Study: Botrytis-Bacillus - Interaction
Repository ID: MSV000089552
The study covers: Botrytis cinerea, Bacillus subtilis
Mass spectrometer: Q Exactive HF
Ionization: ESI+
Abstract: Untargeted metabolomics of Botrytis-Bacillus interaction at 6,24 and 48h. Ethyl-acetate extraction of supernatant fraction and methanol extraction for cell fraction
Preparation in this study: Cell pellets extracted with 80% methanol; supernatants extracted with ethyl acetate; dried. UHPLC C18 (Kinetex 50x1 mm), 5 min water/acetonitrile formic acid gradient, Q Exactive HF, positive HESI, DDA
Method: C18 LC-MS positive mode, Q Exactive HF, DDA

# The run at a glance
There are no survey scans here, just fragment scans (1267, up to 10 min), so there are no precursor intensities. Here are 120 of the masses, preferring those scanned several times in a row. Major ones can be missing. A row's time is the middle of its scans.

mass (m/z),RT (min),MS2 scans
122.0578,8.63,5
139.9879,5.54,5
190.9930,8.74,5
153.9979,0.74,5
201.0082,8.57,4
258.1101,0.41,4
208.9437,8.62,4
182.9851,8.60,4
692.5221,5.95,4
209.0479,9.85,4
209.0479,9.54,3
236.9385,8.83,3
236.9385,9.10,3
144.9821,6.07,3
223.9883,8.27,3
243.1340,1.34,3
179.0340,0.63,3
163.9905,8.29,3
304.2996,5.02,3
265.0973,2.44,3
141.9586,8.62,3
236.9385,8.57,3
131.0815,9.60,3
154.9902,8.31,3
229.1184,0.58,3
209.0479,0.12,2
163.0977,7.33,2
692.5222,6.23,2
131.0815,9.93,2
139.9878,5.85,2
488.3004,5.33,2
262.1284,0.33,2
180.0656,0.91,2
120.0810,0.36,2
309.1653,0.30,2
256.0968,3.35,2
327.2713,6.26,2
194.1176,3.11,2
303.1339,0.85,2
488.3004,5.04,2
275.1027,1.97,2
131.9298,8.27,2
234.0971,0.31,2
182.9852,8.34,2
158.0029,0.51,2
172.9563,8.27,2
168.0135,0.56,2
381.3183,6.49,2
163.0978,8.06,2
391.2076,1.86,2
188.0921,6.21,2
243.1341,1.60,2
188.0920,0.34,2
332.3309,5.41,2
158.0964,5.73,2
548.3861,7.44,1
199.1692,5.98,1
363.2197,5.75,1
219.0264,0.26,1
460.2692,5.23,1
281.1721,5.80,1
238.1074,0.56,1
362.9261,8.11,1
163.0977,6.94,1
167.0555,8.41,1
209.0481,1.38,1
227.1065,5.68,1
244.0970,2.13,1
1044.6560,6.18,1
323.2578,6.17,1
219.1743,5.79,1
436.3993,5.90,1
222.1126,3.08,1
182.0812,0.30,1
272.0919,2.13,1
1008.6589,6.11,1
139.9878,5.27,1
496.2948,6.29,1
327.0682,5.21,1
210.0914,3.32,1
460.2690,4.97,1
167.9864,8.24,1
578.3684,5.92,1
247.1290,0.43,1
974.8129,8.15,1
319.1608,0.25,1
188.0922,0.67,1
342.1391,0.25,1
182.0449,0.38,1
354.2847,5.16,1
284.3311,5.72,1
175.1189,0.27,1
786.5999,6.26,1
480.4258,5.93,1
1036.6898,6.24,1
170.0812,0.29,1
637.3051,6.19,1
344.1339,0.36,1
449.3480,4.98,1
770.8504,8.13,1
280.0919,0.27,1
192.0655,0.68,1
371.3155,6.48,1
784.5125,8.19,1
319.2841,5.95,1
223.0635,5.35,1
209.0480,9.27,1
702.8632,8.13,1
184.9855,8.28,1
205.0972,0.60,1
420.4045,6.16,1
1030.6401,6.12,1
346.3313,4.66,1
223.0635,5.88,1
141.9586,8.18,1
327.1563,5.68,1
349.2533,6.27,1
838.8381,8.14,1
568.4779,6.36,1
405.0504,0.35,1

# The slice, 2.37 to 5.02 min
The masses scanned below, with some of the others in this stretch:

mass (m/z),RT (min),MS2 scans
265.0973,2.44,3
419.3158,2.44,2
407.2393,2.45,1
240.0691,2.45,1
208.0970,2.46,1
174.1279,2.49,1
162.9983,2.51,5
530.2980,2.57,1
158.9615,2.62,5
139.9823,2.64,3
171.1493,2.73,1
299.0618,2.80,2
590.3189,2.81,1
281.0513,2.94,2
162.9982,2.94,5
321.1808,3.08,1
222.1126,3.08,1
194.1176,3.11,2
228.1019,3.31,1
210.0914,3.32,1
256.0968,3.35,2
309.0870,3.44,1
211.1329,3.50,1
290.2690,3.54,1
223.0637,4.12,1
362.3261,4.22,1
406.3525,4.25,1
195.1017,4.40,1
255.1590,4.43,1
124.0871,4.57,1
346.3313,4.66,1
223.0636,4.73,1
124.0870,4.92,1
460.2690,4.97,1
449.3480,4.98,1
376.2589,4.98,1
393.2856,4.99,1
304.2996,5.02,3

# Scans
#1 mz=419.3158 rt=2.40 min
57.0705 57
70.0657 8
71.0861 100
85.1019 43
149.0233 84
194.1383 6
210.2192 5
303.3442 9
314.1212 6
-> Ion C26H43O4+, likely [M+H]+ of C26H42O4; structure open. Likely class: Benzene and substituted derivatives.
Peak formulas, by exact mass:
57.0705 C4H9+
71.0861 C5H11+
85.1019 C6H13+
149.0233 C8H5O3+

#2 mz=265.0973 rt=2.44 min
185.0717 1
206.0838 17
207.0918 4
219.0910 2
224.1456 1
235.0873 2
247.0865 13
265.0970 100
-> Likely Perlolyrine, OCc1ccc(-c2nccc3c2[nH]c2ccccc23)o1 (C16H12N2O2, [M+H]+).
Structure candidates for C16H12N2O2 [M+H]+, most likely first:
Perlolyrine, OCc1ccc(-c2nccc3c2[nH]c2ccccc23)o1 0.73
none of these 0.27
Peak formulas, by exact mass:
185.0717 C11H9N2O+ (loss of C5H4O)
206.0838 C14H10N2+•
207.0918 C14H11N2+ (loss of C2H2O2)
235.0873 C15H11N2O+ (loss of CH2O)
247.0865 C16H11N2O+ (loss of H2O)
265.0970 precursor

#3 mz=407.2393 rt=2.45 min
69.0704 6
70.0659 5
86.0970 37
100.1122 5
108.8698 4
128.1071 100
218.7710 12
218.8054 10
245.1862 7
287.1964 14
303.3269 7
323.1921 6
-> Tentative formulas, best first: C18H35N2O8+, score 0.20. Small ions: 128.1071 C7H14NO+, 100.1122 C6H14N+, 86.0970 C5H12N+, 69.0704 C5H9+. Possible markers: 86.0970 (leucine or isoleucine immonium).

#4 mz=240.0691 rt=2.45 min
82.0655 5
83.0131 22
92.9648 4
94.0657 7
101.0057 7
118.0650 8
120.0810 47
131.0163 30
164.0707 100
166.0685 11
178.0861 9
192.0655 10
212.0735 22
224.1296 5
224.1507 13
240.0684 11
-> Tentative composition C11H14NO3S+.
Structure candidates for C11H13NO3S [M+H]+, most likely first:
CSCCC1C(=O)OCc2ccc(C=O)n21 0.10
none of these 0.90
Peak formulas, by exact mass:
82.0655 C5H8N+
83.0131 C4H3O2+
92.9648 CHO3S+
94.0657 C6H8N+
101.0057 C4H5OS+
118.0650 C8H8N+
120.0810 C8H10N+
131.0163 C5H7O2S+
164.0707 C9H10NO2+ (loss of C2H4OS)
166.0685 C9H12NS+ (loss of C2H2O3)
178.0861 C10H12NO2+ (loss of CH2OS)
192.0655 C10H10NO3+ (loss of CH4S)
212.0735 C10H14NO2S+ (loss of CO)
240.0684 precursor

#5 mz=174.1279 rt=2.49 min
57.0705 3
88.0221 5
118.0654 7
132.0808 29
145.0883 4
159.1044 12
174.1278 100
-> [M+H]+ of C12H15N; best candidate, uncertain: 2,2,4-Trimethyl-1,2-dihydroquinoline, CC1=CC(C)(C)Nc2ccccc21. Likely class: Quinolines and derivatives.
Structure candidates for C12H15N [M+H]+, most likely first:
2,2,4-Trimethyl-1,2-dihydroquinoline, CC1=CC(C)(C)Nc2ccccc21 0.66
none of these 0.34
Peak formulas, by exact mass:
57.0705 C4H9+
118.0654 C8H8N+ (loss of C4H8)
132.0808 C9H10N+ (loss of C3H6)
145.0883 C10H11N+•
159.1044 C11H13N+•
174.1278 precursor

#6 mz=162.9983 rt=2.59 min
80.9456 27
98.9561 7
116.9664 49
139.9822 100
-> Likely inorganic or metal-containing ion.

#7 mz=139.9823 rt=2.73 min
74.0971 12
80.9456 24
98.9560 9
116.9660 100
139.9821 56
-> Likely inorganic or metal-containing ion.

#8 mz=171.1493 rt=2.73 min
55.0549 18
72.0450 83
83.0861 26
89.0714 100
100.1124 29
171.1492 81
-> Ion C9H19N2O+, likely [M+H]+ of C9H18N2O; structure open.
Structure candidates for C9H18N2O [M+H]+, most likely first:
3-Cyclohexyl-1,1-dimethylurea, CN(C)C(=O)NC1CCCCC1 0.28
none of these 0.72
Peak formulas, by exact mass:
55.0549 C4H7+
72.0450 C3H6NO+ (loss of C6H13N)
83.0861 C6H11+ (loss of C3H8N2O)
89.0714 C3H9N2O+ (loss of C6H10)
100.1124 C6H14N+ (loss of C3H5NO)
171.1492 precursor

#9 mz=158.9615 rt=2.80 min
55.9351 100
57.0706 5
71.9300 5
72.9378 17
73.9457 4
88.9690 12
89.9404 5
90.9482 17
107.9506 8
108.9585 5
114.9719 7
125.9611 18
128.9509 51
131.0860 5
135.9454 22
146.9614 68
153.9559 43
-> Likely salt cluster ion.

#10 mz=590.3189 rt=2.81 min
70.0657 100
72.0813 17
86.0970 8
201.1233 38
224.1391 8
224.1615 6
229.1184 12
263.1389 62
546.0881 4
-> [M+H]+ of C29H43N5O8; a weak lead is CC(C)CC(N)C(=O)NC(C(=O)NC(Cc1ccccc1)C(=O)N1CCCC1C(=O)NC(CC(=O)O)C(=O)O)C(C)C or something close to it.
Peak formulas, by exact mass:
70.0657 C4H8N+
72.0813 C4H10N+
86.0970 C5H12N+
201.1233 C9H17N2O3+
224.1391 C11H18N3O2+
224.1615 C8H22N3O4+
229.1184 C10H17N2O4+
263.1389 C14H19N2O3+

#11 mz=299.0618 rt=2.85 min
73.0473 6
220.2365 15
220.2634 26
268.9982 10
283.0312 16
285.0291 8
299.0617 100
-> Tentative composition C12H16N2O3PS+. This scan alone may not settle the call.

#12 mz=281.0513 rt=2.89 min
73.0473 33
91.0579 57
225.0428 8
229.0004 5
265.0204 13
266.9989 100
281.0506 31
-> Likely siloxane background ion.

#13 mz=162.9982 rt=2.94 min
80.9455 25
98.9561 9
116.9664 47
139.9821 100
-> Likely inorganic or metal-containing ion.

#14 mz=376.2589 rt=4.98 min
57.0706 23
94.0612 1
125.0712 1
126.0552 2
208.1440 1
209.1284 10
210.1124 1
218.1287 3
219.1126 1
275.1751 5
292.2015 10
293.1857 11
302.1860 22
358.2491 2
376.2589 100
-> Likely CC(C)(C)C(=O)Nc1cc(NC(=O)C(C)(C)C)cc(NC(=O)C(C)(C)C)c1 (C21H33N3O3, [M+H]+). Likely class: Benzene and substituted derivatives.
Structure candidates for C21H33N3O3 [M+H]+, most likely first:
CC(C)(C)C(=O)Nc1cc(NC(=O)C(C)(C)C)cc(NC(=O)C(C)(C)C)c1 0.75
none of these 0.25
Peak formulas, by exact mass:
57.0706 C4H9+
125.0712 C6H9N2O+
126.0552 C6H8NO2+
208.1440 C11H18N3O+
209.1284 C11H17N2O2+
210.1124 C11H16NO3+
218.1287 C12H16N3O+
219.1126 C12H15N2O2+
275.1751 C16H23N2O2+
292.2015 C16H26N3O2+ (loss of C5H8O)
293.1857 C16H25N2O3+ (loss of C5H9N)
302.1860 C17H24N3O2+ (loss of C4H10O)
358.2491 C21H32N3O2+ (loss of H2O)
376.2589 precursor

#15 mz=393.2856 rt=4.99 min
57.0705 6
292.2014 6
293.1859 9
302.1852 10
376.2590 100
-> Comes out with scan 14, and together they fit one molecule, C21H33N3O3, as [M+H]+ there and [M+NH4]+ here. The ion is then C21H37N4O3+.

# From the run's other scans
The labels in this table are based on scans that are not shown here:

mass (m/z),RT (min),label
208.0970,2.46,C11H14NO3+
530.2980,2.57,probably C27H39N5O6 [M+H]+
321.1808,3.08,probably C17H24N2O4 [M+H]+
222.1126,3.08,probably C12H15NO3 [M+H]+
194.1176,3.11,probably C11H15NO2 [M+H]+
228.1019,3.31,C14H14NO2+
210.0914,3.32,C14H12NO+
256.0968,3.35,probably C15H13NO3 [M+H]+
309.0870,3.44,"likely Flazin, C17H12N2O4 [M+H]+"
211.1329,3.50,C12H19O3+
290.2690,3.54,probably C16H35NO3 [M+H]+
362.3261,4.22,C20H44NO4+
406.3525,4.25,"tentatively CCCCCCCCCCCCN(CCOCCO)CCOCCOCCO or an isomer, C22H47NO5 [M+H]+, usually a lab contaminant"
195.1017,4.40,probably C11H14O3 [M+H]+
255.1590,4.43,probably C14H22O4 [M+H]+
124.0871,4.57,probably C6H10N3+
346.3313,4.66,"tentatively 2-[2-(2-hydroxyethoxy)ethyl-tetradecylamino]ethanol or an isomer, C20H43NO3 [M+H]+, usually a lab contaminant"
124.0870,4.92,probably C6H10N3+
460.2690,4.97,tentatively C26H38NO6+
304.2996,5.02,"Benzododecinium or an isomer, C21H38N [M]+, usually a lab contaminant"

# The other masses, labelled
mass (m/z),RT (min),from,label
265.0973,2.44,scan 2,"likely Perlolyrine, C16H12N2O2 [M+H]+"
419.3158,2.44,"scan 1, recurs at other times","probably C26H42O4 [M+H]+ (perhaps background, or a peak's tail)"
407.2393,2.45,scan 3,unassigned
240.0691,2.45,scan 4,tentatively C11H14NO3S+
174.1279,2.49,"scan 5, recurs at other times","tentatively 2,2,4-Trimethyl-1,2-dihydroquinoline, C12H15N [M+H]+, usually a lab contaminant (perhaps background, or a peak's tail)"
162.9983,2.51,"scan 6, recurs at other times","probably an inorganic or metal-containing ion (perhaps background, or a peak's tail)"
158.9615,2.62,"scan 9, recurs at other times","probably a salt cluster ion (perhaps background, or a peak's tail)"
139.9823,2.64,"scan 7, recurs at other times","probably an inorganic or metal-containing ion (perhaps background, or a peak's tail)"
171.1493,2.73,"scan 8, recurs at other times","probably C9H18N2O [M+H]+ (perhaps background, or a peak's tail)"
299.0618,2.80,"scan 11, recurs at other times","tentatively C12H16N2O3PS+ (perhaps background, or a peak's tail)"
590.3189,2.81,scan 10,"tentatively CC(C)CC(N)C(=O)NC(C(=O)NC(Cc1ccccc1)C(=O)N1CCCC1C(=O)NC(CC(=O)O)C(=O)O)C(C)C or an isomer, C29H43N5O8 [M+H]+"
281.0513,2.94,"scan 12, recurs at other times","probably a siloxane background ion (perhaps background, or a peak's tail)"
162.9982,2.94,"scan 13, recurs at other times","probably an inorganic or metal-containing ion (perhaps background, or a peak's tail)"
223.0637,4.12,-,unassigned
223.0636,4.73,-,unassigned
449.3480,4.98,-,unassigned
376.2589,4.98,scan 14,"likely CC(C)(C)C(=O)Nc1cc(NC(=O)C(C)(C)C)cc(NC(=O)C(C)(C)C)c1, C21H33N3O3 [M+H]+, usually a lab contaminant"
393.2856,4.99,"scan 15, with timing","probably [M+NH4]+ of the molecule that gives 376.2589 (C21H33N3O3), usually a lab contaminant"

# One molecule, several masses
- At 4.98 min, 2 masses probably come from one molecule, likely CC(C)(C)C(=O)Nc1cc(NC(=O)C(C)(C)C)cc(NC(=O)C(C)(C)C)c1 (C21H33N3O3), usually a lab contaminant: 376.2589 [M+H]+ and 393.2856 [M+NH4]+.